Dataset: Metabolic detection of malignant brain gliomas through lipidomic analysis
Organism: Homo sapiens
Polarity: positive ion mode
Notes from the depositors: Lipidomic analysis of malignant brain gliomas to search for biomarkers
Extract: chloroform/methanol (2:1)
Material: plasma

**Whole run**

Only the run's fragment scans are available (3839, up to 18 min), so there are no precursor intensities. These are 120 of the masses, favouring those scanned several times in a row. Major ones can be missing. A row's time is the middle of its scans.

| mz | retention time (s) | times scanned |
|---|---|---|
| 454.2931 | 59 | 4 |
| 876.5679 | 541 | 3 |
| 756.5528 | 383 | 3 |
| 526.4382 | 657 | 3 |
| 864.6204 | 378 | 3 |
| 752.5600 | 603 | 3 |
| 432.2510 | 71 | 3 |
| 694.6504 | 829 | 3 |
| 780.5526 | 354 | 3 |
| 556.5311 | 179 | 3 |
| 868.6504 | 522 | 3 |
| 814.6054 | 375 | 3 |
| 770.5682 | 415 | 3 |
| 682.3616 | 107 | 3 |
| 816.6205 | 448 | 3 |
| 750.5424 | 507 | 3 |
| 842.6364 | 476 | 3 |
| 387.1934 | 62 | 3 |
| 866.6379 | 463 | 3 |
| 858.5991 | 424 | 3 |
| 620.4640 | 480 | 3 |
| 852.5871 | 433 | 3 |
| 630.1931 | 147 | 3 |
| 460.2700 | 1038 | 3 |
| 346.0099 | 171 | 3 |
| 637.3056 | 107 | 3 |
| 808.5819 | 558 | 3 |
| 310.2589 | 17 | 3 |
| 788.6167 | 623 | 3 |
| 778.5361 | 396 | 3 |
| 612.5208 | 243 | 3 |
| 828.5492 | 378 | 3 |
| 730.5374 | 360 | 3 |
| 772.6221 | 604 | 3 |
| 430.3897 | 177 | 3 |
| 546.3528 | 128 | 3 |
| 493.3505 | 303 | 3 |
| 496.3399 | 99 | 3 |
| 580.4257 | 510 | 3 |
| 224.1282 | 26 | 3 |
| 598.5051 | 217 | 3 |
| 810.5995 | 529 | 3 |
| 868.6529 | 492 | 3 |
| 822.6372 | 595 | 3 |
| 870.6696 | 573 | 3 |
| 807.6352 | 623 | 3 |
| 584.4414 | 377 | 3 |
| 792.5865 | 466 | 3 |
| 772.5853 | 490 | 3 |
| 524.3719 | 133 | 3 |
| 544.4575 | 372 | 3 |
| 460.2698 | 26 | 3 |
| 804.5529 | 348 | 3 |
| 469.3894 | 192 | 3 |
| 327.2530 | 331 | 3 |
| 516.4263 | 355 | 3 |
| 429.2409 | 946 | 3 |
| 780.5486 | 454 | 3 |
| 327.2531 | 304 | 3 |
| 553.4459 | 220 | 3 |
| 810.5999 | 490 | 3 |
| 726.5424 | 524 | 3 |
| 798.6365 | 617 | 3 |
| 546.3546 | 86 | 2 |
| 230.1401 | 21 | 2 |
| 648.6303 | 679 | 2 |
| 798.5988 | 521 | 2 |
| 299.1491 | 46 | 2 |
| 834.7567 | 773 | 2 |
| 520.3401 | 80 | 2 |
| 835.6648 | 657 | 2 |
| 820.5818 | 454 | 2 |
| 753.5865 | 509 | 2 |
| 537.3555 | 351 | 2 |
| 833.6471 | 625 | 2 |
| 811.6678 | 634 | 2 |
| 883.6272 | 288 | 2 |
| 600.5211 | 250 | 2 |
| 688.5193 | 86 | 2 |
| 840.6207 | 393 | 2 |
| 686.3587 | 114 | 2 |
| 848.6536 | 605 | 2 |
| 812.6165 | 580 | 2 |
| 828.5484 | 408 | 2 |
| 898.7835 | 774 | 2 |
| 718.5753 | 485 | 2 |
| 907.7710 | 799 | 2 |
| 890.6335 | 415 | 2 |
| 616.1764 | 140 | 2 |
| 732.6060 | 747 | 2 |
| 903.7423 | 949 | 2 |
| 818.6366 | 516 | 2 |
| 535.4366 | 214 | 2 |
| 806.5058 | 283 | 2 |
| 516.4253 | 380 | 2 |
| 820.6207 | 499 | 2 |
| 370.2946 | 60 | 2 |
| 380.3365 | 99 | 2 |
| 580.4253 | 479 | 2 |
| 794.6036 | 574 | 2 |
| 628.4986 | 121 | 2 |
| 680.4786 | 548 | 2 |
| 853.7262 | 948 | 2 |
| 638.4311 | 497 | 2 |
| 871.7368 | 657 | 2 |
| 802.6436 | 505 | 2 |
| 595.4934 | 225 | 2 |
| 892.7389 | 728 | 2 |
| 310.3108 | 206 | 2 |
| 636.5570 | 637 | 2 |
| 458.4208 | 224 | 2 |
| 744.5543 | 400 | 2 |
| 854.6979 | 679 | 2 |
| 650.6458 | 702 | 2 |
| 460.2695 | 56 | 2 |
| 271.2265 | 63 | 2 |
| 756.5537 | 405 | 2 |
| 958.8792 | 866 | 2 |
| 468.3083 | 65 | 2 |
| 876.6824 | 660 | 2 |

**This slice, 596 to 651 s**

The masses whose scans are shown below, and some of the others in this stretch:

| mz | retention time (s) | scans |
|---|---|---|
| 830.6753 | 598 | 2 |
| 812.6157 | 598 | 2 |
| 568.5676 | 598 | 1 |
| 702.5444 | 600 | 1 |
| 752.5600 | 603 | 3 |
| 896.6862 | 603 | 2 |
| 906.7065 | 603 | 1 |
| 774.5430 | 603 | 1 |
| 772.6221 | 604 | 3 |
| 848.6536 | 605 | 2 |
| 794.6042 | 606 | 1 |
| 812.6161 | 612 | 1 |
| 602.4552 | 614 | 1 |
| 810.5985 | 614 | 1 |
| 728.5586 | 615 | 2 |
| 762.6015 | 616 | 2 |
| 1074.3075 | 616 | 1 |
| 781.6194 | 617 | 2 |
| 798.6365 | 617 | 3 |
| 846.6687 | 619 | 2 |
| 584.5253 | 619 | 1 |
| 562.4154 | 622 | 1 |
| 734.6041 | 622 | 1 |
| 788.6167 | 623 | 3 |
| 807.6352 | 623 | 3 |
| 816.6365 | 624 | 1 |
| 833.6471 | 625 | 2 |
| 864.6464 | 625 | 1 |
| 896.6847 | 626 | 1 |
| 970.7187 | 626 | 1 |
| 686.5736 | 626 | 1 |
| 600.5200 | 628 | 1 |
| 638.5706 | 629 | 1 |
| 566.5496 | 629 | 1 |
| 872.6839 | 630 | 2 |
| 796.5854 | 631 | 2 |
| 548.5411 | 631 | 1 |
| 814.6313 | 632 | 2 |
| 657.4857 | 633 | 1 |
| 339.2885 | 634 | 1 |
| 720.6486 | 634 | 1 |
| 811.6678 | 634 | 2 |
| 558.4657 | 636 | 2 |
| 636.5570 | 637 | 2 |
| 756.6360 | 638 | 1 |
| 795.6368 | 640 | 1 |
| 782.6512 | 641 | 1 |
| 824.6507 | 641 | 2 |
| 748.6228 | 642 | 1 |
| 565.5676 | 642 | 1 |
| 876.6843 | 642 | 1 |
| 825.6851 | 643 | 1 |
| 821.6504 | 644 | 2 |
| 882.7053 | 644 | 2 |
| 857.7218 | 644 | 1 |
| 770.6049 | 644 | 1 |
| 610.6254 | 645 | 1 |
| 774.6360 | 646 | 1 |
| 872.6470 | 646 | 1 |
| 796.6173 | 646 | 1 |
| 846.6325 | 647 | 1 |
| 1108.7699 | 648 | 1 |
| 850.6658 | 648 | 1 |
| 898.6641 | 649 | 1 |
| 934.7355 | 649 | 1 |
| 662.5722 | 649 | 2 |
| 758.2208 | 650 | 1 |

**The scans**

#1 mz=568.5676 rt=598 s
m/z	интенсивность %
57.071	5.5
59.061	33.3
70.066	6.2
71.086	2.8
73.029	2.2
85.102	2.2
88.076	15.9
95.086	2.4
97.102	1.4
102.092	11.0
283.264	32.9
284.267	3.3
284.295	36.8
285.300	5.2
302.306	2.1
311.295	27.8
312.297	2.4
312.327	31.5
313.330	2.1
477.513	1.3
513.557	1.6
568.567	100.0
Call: Ion formula C36H74NO3+; adduct and structure open.
Peaks: 57.071: C4H9+; 71.086: C5H11+; 73.029: C3H5O2+; 85.102: C6H13+; 95.086: C7H11+; 283.264: C18H35O2+; 284.295: C18H38NO+; 302.306: C18H40NO2+; 311.295: C20H39O2+; 312.327: C20H42NO+; 568.567: precursor

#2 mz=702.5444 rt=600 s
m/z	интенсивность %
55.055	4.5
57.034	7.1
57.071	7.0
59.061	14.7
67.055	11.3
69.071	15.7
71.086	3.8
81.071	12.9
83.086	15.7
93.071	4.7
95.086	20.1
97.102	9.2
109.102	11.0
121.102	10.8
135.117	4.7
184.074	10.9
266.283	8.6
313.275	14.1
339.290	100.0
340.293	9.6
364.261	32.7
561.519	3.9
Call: Ion formula C39H77NO7P+; adduct and structure open.
Peaks: 55.055: C4H7+; 57.034: C3H5O+; 57.071: C4H9+; 67.055: C5H7+; 69.071: C5H9+; 81.071: C6H9+; 83.086: C6H11+; 93.071: C7H9+; 95.086: C7H11+; 97.102: C7H13+; 109.102: C8H13+; 121.102: C9H13+; 135.117: C10H15+; 184.074: C5H15NO4P+; 313.275: C19H37O3+; 339.290: C21H39O3+; 364.261: C18H39NO4P+

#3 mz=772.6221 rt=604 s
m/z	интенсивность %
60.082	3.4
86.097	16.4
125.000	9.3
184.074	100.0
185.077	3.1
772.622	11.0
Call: ether phosphatidylcholine; PC O-36:2; C44H86NO7P; [M+H]+. Sum composition; the individual chains are not resolved.
Peaks: 86.097: C5H12N+; 125.000: C2H6O4P+; 184.074: C5H15NO4P+; 772.622: precursor

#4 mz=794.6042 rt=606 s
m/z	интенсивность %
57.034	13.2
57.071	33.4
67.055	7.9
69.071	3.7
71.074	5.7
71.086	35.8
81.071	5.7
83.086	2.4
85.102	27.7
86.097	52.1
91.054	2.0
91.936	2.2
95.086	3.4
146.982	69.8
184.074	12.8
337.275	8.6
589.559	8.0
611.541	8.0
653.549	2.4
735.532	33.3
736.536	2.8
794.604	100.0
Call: Comes out with scan 3, and together they fit one molecule, C44H86NO7P, as [M+H]+ there and [M+Na]+ here. [M+Na]+ of PC O-36:2, C44H86NO7P. This ion alone may not settle the call.
Peaks: 57.034: C3H5O+; 57.071: C4H9+; 67.055: C5H7+; 69.071: C5H9+; 71.086: C5H11+; 81.071: C6H9+; 85.102: C6H13+; 86.097: C5H12N+; 95.086: C7H11+; 146.982: C2H5NaO4P+; 735.532: C41H77NaO7P+ (loss of C3H9N); 794.604: precursor

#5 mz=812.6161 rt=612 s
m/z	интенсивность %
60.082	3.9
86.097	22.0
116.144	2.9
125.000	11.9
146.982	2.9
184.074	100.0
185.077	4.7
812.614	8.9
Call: [M+H]+ of PC 38:3, C46H86NO8P.
Peaks: 86.097: C5H12N+; 125.000: C2H6O4P+; 184.074: C5H15NO4P+; 812.614: precursor

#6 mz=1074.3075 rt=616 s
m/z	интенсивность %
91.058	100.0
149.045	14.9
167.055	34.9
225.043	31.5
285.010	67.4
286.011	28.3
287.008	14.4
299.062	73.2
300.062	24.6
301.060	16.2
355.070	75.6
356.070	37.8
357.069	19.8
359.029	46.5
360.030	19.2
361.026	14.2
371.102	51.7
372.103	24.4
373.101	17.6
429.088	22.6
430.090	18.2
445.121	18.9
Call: Likely siloxane background ion.

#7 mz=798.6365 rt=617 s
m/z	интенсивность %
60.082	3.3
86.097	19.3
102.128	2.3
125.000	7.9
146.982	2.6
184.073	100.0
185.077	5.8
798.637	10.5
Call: [M+H]+ of PC O-38:3, C46H88NO7P.
Peaks: 86.097: C5H12N+; 125.000: C2H6O4P+; 184.073: C5H15NO4P+; 798.637: precursor

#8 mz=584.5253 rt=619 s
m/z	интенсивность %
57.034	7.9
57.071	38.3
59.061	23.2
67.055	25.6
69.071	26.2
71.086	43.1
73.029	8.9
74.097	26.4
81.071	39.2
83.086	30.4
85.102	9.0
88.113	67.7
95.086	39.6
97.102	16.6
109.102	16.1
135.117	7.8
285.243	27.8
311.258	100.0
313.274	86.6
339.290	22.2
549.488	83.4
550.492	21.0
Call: Ion formula C35H70NO5+; adduct and structure open. Likely class: Glycerolipids.
Peaks: 57.034: C3H5O+; 57.071: C4H9+; 67.055: C5H7+; 69.071: C5H9+; 71.086: C5H11+; 73.029: C3H5O2+; 81.071: C6H9+; 83.086: C6H11+; 85.102: C6H13+; 95.086: C7H11+; 97.102: C7H13+; 109.102: C8H13+; 135.117: C10H15+; 285.243: C17H33O3+; 311.258: C19H35O3+; 313.274: C19H37O3+; 339.290: C21H39O3+; 549.488: C35H65O4+ (loss of H2O + NH3)

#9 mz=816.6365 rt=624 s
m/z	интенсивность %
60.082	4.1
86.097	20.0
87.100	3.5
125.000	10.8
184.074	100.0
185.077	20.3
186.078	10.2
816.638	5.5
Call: Likely the lipid PC 38:2 (C46H88NO8P, [M+H]+). What was isolated is the M+2 isotope of that ion.

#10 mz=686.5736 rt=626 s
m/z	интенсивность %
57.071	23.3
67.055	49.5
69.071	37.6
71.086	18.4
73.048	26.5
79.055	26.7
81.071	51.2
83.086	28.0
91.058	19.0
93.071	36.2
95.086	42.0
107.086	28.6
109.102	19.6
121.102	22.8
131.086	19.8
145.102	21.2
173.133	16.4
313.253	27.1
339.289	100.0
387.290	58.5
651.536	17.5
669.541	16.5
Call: DG 18:1_22:5, C43H72O5, [M+NH4]+; diacylglycerol by its class-specific fragments. Double-bond positions are not determined.
Peaks: 57.071: C4H9+; 67.055: C5H7+; 69.071: C5H9+; 71.086: C5H11+; 79.055: C6H7+; 81.071: C6H9+; 83.086: C6H11+; 93.071: C7H9+; 95.086: C7H11+; 107.086: C8H11+; 109.102: C8H13+; 121.102: C9H13+; 131.086: C10H11+; 145.102: C11H13+; 173.133: C13H17+; 313.253: C22H33O+; 339.289: C21H39O3+; 387.290: C25H39O3+; 651.536: C43H71O4+ (loss of H2O + NH3)

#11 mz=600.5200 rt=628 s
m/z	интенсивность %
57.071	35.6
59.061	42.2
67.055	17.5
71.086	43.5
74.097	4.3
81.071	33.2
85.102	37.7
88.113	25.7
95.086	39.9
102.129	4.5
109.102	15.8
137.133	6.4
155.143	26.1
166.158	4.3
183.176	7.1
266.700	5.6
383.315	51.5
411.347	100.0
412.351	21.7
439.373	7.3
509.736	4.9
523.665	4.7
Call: Ion formula C35H70NO6+; adduct and structure open.
Peaks: 57.071: C4H9+; 67.055: C5H7+; 71.086: C5H11+; 81.071: C6H9+; 85.102: C6H13+; 95.086: C7H11+; 109.102: C8H13+; 137.133: C10H17+; 155.143: C10H19O+; 183.176: C12H23O+; 383.315: C23H43O4+; 411.347: C25H47O4+

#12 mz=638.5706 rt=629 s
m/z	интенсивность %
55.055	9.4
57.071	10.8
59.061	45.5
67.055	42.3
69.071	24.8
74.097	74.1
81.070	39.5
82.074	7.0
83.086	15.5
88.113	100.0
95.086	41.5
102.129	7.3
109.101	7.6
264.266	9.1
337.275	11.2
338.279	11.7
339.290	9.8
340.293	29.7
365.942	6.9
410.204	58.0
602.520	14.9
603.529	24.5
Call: Ion formula C39H76NO5+; adduct and structure open. Likely class: Glycerolipids.
Peaks: 55.055: C4H7+; 57.071: C4H9+; 67.055: C5H7+; 69.071: C5H9+; 81.070: C6H9+; 83.086: C6H11+; 95.086: C7H11+; 109.101: C8H13+; 337.275: C21H37O3+; 339.290: C21H39O3+

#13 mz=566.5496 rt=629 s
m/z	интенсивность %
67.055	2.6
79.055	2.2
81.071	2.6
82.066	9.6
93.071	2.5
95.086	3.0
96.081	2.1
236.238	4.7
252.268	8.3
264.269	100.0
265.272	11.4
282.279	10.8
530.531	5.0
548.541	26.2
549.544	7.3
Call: The fragments point to ceramide: Cer 18:1;O2/18:0, C36H71NO3, [M+H]+.
Peaks: 82.066: C5H8N+; 236.238: C16H30N+; 252.268: C17H34N+; 264.269: C18H34N+; 282.279: C18H36NO+; 530.531: C36H68NO+ (loss of 2 H2O); 548.541: C36H70NO2+ (loss of H2O)

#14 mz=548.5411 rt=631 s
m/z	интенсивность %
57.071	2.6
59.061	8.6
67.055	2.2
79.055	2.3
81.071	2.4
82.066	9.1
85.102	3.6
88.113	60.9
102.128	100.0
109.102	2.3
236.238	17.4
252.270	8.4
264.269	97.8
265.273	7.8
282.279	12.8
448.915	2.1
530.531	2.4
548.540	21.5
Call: Comes out with scan 13, and together they fit one molecule, C36H71NO3, as [M+H]+ there and [M+H-H2O]+ here. That would make the ion C36H70NO2+.
Peaks: 82.066: C5H8N+; 88.113: C5H14N+; 102.128: C6H16N+; 236.238: C16H30N+; 252.270: C17H34N+; 264.269: C18H34N+; 282.279: C18H36NO+; 548.540: precursor

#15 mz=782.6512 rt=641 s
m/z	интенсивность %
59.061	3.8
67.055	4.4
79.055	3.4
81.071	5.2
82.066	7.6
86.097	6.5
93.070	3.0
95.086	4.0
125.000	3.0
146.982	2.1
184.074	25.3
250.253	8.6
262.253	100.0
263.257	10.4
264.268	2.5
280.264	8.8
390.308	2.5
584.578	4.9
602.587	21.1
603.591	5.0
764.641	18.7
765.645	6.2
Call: Ion C46H88NO8+, likely [M+H]+ of C46H87NO8; structure open.
Peaks: 67.055: C5H7+; 81.071: C6H9+; 82.066: C5H8N+; 86.097: C5H12N+; 250.253: C17H32N+; 262.253: C18H32N+; 280.264: C18H34NO+; 584.578: C40H74NO+; 602.587: C40H76NO2+; 764.641: C46H86NO7+ (loss of H2O)

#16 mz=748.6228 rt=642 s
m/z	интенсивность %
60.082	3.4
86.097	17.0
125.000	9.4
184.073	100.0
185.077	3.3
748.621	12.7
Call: Lipid: PC O-34:0 (C42H86NO7P, [M+H]+).
Peaks: 86.097: C5H12N+; 125.000: C2H6O4P+; 184.073: C5H15NO4P+; 748.621: precursor

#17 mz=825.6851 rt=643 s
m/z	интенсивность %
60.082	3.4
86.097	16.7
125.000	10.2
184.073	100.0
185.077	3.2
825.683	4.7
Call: Ion formula C48H94N2O6P+; adduct and structure open.
Peaks: 86.097: C5H12N+; 125.000: C2H6O4P+; 184.073: C5H15NO4P+; 825.683: precursor

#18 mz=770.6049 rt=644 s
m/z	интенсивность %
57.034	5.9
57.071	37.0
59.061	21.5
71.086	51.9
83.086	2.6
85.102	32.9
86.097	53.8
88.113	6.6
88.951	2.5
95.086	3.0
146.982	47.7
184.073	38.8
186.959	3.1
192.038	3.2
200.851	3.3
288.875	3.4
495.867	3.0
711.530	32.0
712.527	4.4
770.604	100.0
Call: Elutes with scan 16, and the two masses fit one molecule, C42H86NO7P, as [M+H]+ there and [M+Na]+ here. That would make the ion C42H86NNaO7P+.
Peaks: 57.034: C3H5O+; 57.071: C4H9+; 71.086: C5H11+; 83.086: C6H11+; 85.102: C6H13+; 86.097: C5H12N+; 88.113: C5H14N+; 95.086: C7H11+; 146.982: C2H5NaO4P+; 711.530: C39H77NaO7P+ (loss of C3H9N); 712.527: C38H76NNaO7P+ (loss of C4H10); 770.604: precursor

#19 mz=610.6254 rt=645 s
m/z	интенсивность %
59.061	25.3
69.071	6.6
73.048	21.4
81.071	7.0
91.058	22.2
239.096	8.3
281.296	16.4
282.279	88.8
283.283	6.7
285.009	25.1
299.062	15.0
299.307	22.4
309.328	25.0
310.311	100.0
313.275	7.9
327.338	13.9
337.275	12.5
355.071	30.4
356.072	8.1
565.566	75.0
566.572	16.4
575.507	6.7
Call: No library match. No formula scored well. Low-mass fragments fit 81.071 C6H9+, 69.071 C5H9+, 59.061 C2H7N2+.

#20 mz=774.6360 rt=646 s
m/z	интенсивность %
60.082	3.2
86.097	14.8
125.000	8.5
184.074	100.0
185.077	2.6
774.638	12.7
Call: Level 3: PC O-36:1 | C44H88NO7P | [M+H]+.
Peaks: 86.097: C5H12N+; 125.000: C2H6O4P+; 184.074: C5H15NO4P+; 774.638: precursor

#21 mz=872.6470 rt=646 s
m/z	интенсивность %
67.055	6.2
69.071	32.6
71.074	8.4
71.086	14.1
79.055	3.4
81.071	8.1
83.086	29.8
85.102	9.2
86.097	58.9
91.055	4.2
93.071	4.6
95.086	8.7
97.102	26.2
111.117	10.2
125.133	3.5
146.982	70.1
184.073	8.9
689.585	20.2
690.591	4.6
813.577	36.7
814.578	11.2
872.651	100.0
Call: Best ion formula, uncertain: C50H92NNaO7P+.
Peaks: 67.055: C5H7+; 69.071: C5H9+; 71.086: C5H11+; 79.055: C6H7+; 81.071: C6H9+; 83.086: C6H11+; 85.102: C6H13+; 86.097: C5H12N+; 91.055: C7H7+; 93.071: C7H9+; 95.086: C7H11+; 97.102: C7H13+; 111.117: C8H15+; 125.133: C9H17+; 146.982: C2H5NaO4P+; 813.577: C47H83NaO7P+ (loss of C3H9N); 872.651: precursor

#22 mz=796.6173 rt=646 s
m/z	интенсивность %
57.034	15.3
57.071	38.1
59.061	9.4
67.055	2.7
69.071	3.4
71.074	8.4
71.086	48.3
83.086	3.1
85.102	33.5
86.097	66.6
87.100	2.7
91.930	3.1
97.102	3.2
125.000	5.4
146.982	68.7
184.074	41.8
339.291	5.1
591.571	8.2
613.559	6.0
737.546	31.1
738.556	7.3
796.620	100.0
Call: Appears at about the same time as scan 20, and the two masses fit one molecule, C44H88NO7P, as [M+H]+ there and [M+Na]+ here. [M+Na]+ of PC O-36:1, C44H88NO7P. This ion alone may not settle the call.
Peaks: 57.034: C3H5O+; 57.071: C4H9+; 69.071: C5H9+; 71.086: C5H11+; 83.086: C6H11+; 85.102: C6H13+; 86.097: C5H12N+; 97.102: C7H13+; 146.982: C2H5NaO4P+; 737.546: C41H79NaO7P+ (loss of C3H9N); 796.620: precursor

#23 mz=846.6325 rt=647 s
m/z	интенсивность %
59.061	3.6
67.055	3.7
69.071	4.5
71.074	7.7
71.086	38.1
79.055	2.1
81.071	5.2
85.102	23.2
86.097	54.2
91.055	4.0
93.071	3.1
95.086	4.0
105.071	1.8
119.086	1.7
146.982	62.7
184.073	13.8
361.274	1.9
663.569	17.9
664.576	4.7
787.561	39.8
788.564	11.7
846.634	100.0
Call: Best ion formula, uncertain: C48H90NNaO7P+.
Peaks: 67.055: C5H7+; 69.071: C5H9+; 71.086: C5H11+; 81.071: C6H9+; 85.102: C6H13+; 86.097: C5H12N+; 91.055: C7H7+; 93.071: C7H9+; 95.086: C7H11+; 146.982: C2H5NaO4P+; 664.576: C39H80NNaO3P+; 787.561: C45H81NaO7P+ (loss of C3H9N); 846.634: precursor

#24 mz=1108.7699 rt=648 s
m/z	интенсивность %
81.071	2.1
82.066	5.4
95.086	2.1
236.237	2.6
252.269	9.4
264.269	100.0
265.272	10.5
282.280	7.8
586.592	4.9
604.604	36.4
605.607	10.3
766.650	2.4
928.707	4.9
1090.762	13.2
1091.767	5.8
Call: Ion C58H110NO18+, likely [M+H]+ of C58H109NO18; structure open. Likely class: Sphingolipids.
Candidates for C58H109NO18 [M+H]+, with the chance of each: CCCCCCCCCCCCCC=CC(O)C(COC1OC(CO)C(OC2OC(CO)C(OC3OC(CO)C(O)C(O)C3O)C(O)C2O)C(O)C1O)NC(=O)CCCCCCCCCCCCCCCCCCCCC: 23%; iGb3Cer d18:1/22:0, CCCCCCCCCCCCCC=CC(O)C(COC1OC(CO)C(OC2OC(CO)C(O)C(OC3OC(CO)C(O)C(O)C3O)C2O)C(O)C1O)NC(=O)CCCCCCCCCCCCCCCCCCCCC: 11%; CCCCCCCCCCCCCC=CC(O)C(COC1OC(COC2OC(CO)C(OC3OC(CO)C(O)C(O)C3O)C(O)C2O)C(O)C(O)C1O)NC(=O)CCCCCCCCCCCCCCCCCCCCC: 4%; none of these: 62%
Peaks: 82.066: C5H8N+; 252.269: C17H34N+; 264.269: C18H34N+; 282.280: C18H36NO+; 928.707: C52H98NO12+; 1090.762: C58H108NO17+ (loss of H2O)

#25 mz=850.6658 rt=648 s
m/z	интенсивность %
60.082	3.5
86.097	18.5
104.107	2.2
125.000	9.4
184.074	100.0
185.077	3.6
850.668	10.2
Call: Level 3: PC O-42:5 | C50H92NO7P | [M+H]+. Sum composition; the individual chains are not resolved.
Peaks: 86.097: C5H12N+; 125.000: C2H6O4P+; 184.074: C5H15NO4P+; 850.668: precursor

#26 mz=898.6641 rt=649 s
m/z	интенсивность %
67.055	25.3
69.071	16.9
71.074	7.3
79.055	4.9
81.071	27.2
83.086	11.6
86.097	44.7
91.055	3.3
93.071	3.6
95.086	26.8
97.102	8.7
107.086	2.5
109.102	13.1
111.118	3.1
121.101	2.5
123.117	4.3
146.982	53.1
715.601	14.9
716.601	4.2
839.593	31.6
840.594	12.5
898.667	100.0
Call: Likely the lipid PC O-44:6 (C52H94NO7P, [M+Na]+). This ion alone may not settle the call.
Peaks: 67.055: C5H7+; 69.071: C5H9+; 79.055: C6H7+; 81.071: C6H9+; 83.086: C6H11+; 86.097: C5H12N+; 91.055: C7H7+; 93.071: C7H9+; 95.086: C7H11+; 97.102: C7H13+; 107.086: C8H11+; 109.102: C8H13+; 111.118: C8H15+; 121.101: C9H13+; 123.117: C9H15+; 146.982: C2H5NaO4P+; 839.593: C49H85NaO7P+ (loss of C3H9N); 898.667: precursor

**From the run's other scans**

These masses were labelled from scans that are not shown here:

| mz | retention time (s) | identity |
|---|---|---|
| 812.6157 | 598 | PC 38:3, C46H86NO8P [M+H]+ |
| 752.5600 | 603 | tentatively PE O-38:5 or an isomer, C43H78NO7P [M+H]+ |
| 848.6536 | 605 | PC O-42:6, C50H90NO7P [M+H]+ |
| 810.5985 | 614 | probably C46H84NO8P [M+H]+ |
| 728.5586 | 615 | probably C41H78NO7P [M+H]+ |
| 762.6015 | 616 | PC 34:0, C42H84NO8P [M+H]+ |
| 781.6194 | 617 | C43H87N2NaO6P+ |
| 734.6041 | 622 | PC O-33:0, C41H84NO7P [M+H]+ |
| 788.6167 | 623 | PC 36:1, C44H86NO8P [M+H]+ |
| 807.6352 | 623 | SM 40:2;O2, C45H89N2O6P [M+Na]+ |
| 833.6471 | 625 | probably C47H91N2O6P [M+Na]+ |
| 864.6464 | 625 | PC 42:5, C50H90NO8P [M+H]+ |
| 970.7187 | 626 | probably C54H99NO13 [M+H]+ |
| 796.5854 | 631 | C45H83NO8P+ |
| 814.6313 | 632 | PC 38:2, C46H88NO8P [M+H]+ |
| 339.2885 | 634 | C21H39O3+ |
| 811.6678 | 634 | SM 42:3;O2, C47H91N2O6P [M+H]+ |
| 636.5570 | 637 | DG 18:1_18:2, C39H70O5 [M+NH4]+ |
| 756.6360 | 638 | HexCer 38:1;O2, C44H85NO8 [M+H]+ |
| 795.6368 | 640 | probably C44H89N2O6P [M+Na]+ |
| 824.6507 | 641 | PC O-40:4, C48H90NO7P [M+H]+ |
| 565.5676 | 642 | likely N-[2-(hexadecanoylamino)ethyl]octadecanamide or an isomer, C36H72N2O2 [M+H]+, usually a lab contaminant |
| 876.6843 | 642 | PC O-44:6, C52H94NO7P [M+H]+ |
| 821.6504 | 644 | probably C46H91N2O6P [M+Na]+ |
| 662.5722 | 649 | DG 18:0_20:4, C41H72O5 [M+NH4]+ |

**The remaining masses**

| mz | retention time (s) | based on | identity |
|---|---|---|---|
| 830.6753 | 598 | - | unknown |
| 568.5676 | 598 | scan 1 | C36H74NO3+ |
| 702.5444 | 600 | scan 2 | C39H77NO7P+ |
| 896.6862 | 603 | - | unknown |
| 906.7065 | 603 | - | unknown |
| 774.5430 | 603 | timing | probably [M+Na]+ of the molecule that gives 752.5600 (tentatively PE O-38:5 or an isomer) |
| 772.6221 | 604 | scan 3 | PC O-36:2, C44H86NO7P [M+H]+ |
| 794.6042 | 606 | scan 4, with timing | probably [M+Na]+ of the molecule that gives 772.6221 (PC O-36:2) |
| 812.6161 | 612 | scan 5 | PC 38:3, C46H86NO8P [M+H]+ |
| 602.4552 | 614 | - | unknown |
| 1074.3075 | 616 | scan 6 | probably a siloxane background ion |
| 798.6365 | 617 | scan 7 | PC O-38:3, C46H88NO7P [M+H]+ |
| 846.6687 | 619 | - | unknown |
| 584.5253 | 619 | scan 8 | C35H70NO5+ |
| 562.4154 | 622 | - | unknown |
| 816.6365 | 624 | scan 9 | perhaps an isotope peak of C46H89NO8P+ |
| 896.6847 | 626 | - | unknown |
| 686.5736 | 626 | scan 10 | DG 18:1_22:5, C43H72O5 [M+NH4]+ |
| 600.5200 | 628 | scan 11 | C35H70NO6+ |
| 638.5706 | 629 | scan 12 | C39H76NO5+ |
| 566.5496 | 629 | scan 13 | Cer 18:1;O2/18:0, C36H71NO3 [M+H]+ |
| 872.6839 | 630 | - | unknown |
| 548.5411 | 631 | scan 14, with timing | probably [M+H-H2O]+ of the molecule that gives 566.5496 (Cer 18:1;O2/18:0) |
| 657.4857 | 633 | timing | probably [M+K]+ of the molecule that gives 636.5570 (DG 18:1_18:2) |
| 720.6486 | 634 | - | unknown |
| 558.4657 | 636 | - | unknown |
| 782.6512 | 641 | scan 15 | probably C46H87NO8 [M+H]+ |
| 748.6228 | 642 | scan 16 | PC O-34:0, C42H86NO7P [M+H]+ |
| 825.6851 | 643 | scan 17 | C48H94N2O6P+ |
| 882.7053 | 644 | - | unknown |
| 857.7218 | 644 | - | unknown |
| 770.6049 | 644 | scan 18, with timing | probably [M+Na]+ of the molecule that gives 748.6228 (PC O-34:0) |
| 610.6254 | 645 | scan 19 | unknown |
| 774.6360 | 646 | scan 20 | PC O-36:1, C44H88NO7P [M+H]+ |
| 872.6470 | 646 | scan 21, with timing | probably [M+Na]+ of the molecule that gives 850.6658 (PC O-42:5) |
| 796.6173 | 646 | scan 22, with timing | probably [M+Na]+ of the molecule that gives 774.6360 (PC O-36:1) |
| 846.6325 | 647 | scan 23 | tentatively C48H90NNaO7P+ |
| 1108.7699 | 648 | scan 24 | probably C58H109NO18 [M+H]+ |
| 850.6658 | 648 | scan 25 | PC O-42:5, C50H92NO7P [M+H]+ |
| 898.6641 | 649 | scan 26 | likely PC O-44:6, C52H94NO7P [M+Na]+ |
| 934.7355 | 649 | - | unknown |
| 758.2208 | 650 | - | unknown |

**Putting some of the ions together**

- At 603 s, 2 masses probably come from one molecule, tentatively PE O-38:5 or an isomer (C43H78NO7P): 752.5600 [M+H]+ and 774.5430 [M+Na]+.
- At 604 s, 2 masses probably come from one molecule, PC O-36:2 (C44H86NO7P): 772.6221 [M+H]+ and 794.6042 [M+Na]+.
- At 629 s, 2 masses probably come from one molecule, Cer 18:1;O2/18:0 (C36H71NO3): 566.5496 [M+H]+ and 548.5411 [M+H-H2O]+.
- At 637 s, 2 masses probably come from one molecule, DG 18:1_18:2 (C39H70O5): 636.5570 [M+NH4]+ and 657.4857 [M+K]+.
- At 642 s, 2 masses probably come from one molecule, PC O-34:0 (C42H86NO7P): 748.6228 [M+H]+ and 770.6049 [M+Na]+.
- At 646 s, 2 masses probably come from one molecule, PC O-36:1 (C44H88NO7P): 774.6360 [M+H]+ and 796.6173 [M+Na]+.
- At 648 s, 2 masses probably come from one molecule, PC O-42:5 (C50H92NO7P): 850.6658 [M+H]+ and 872.6470 [M+Na]+.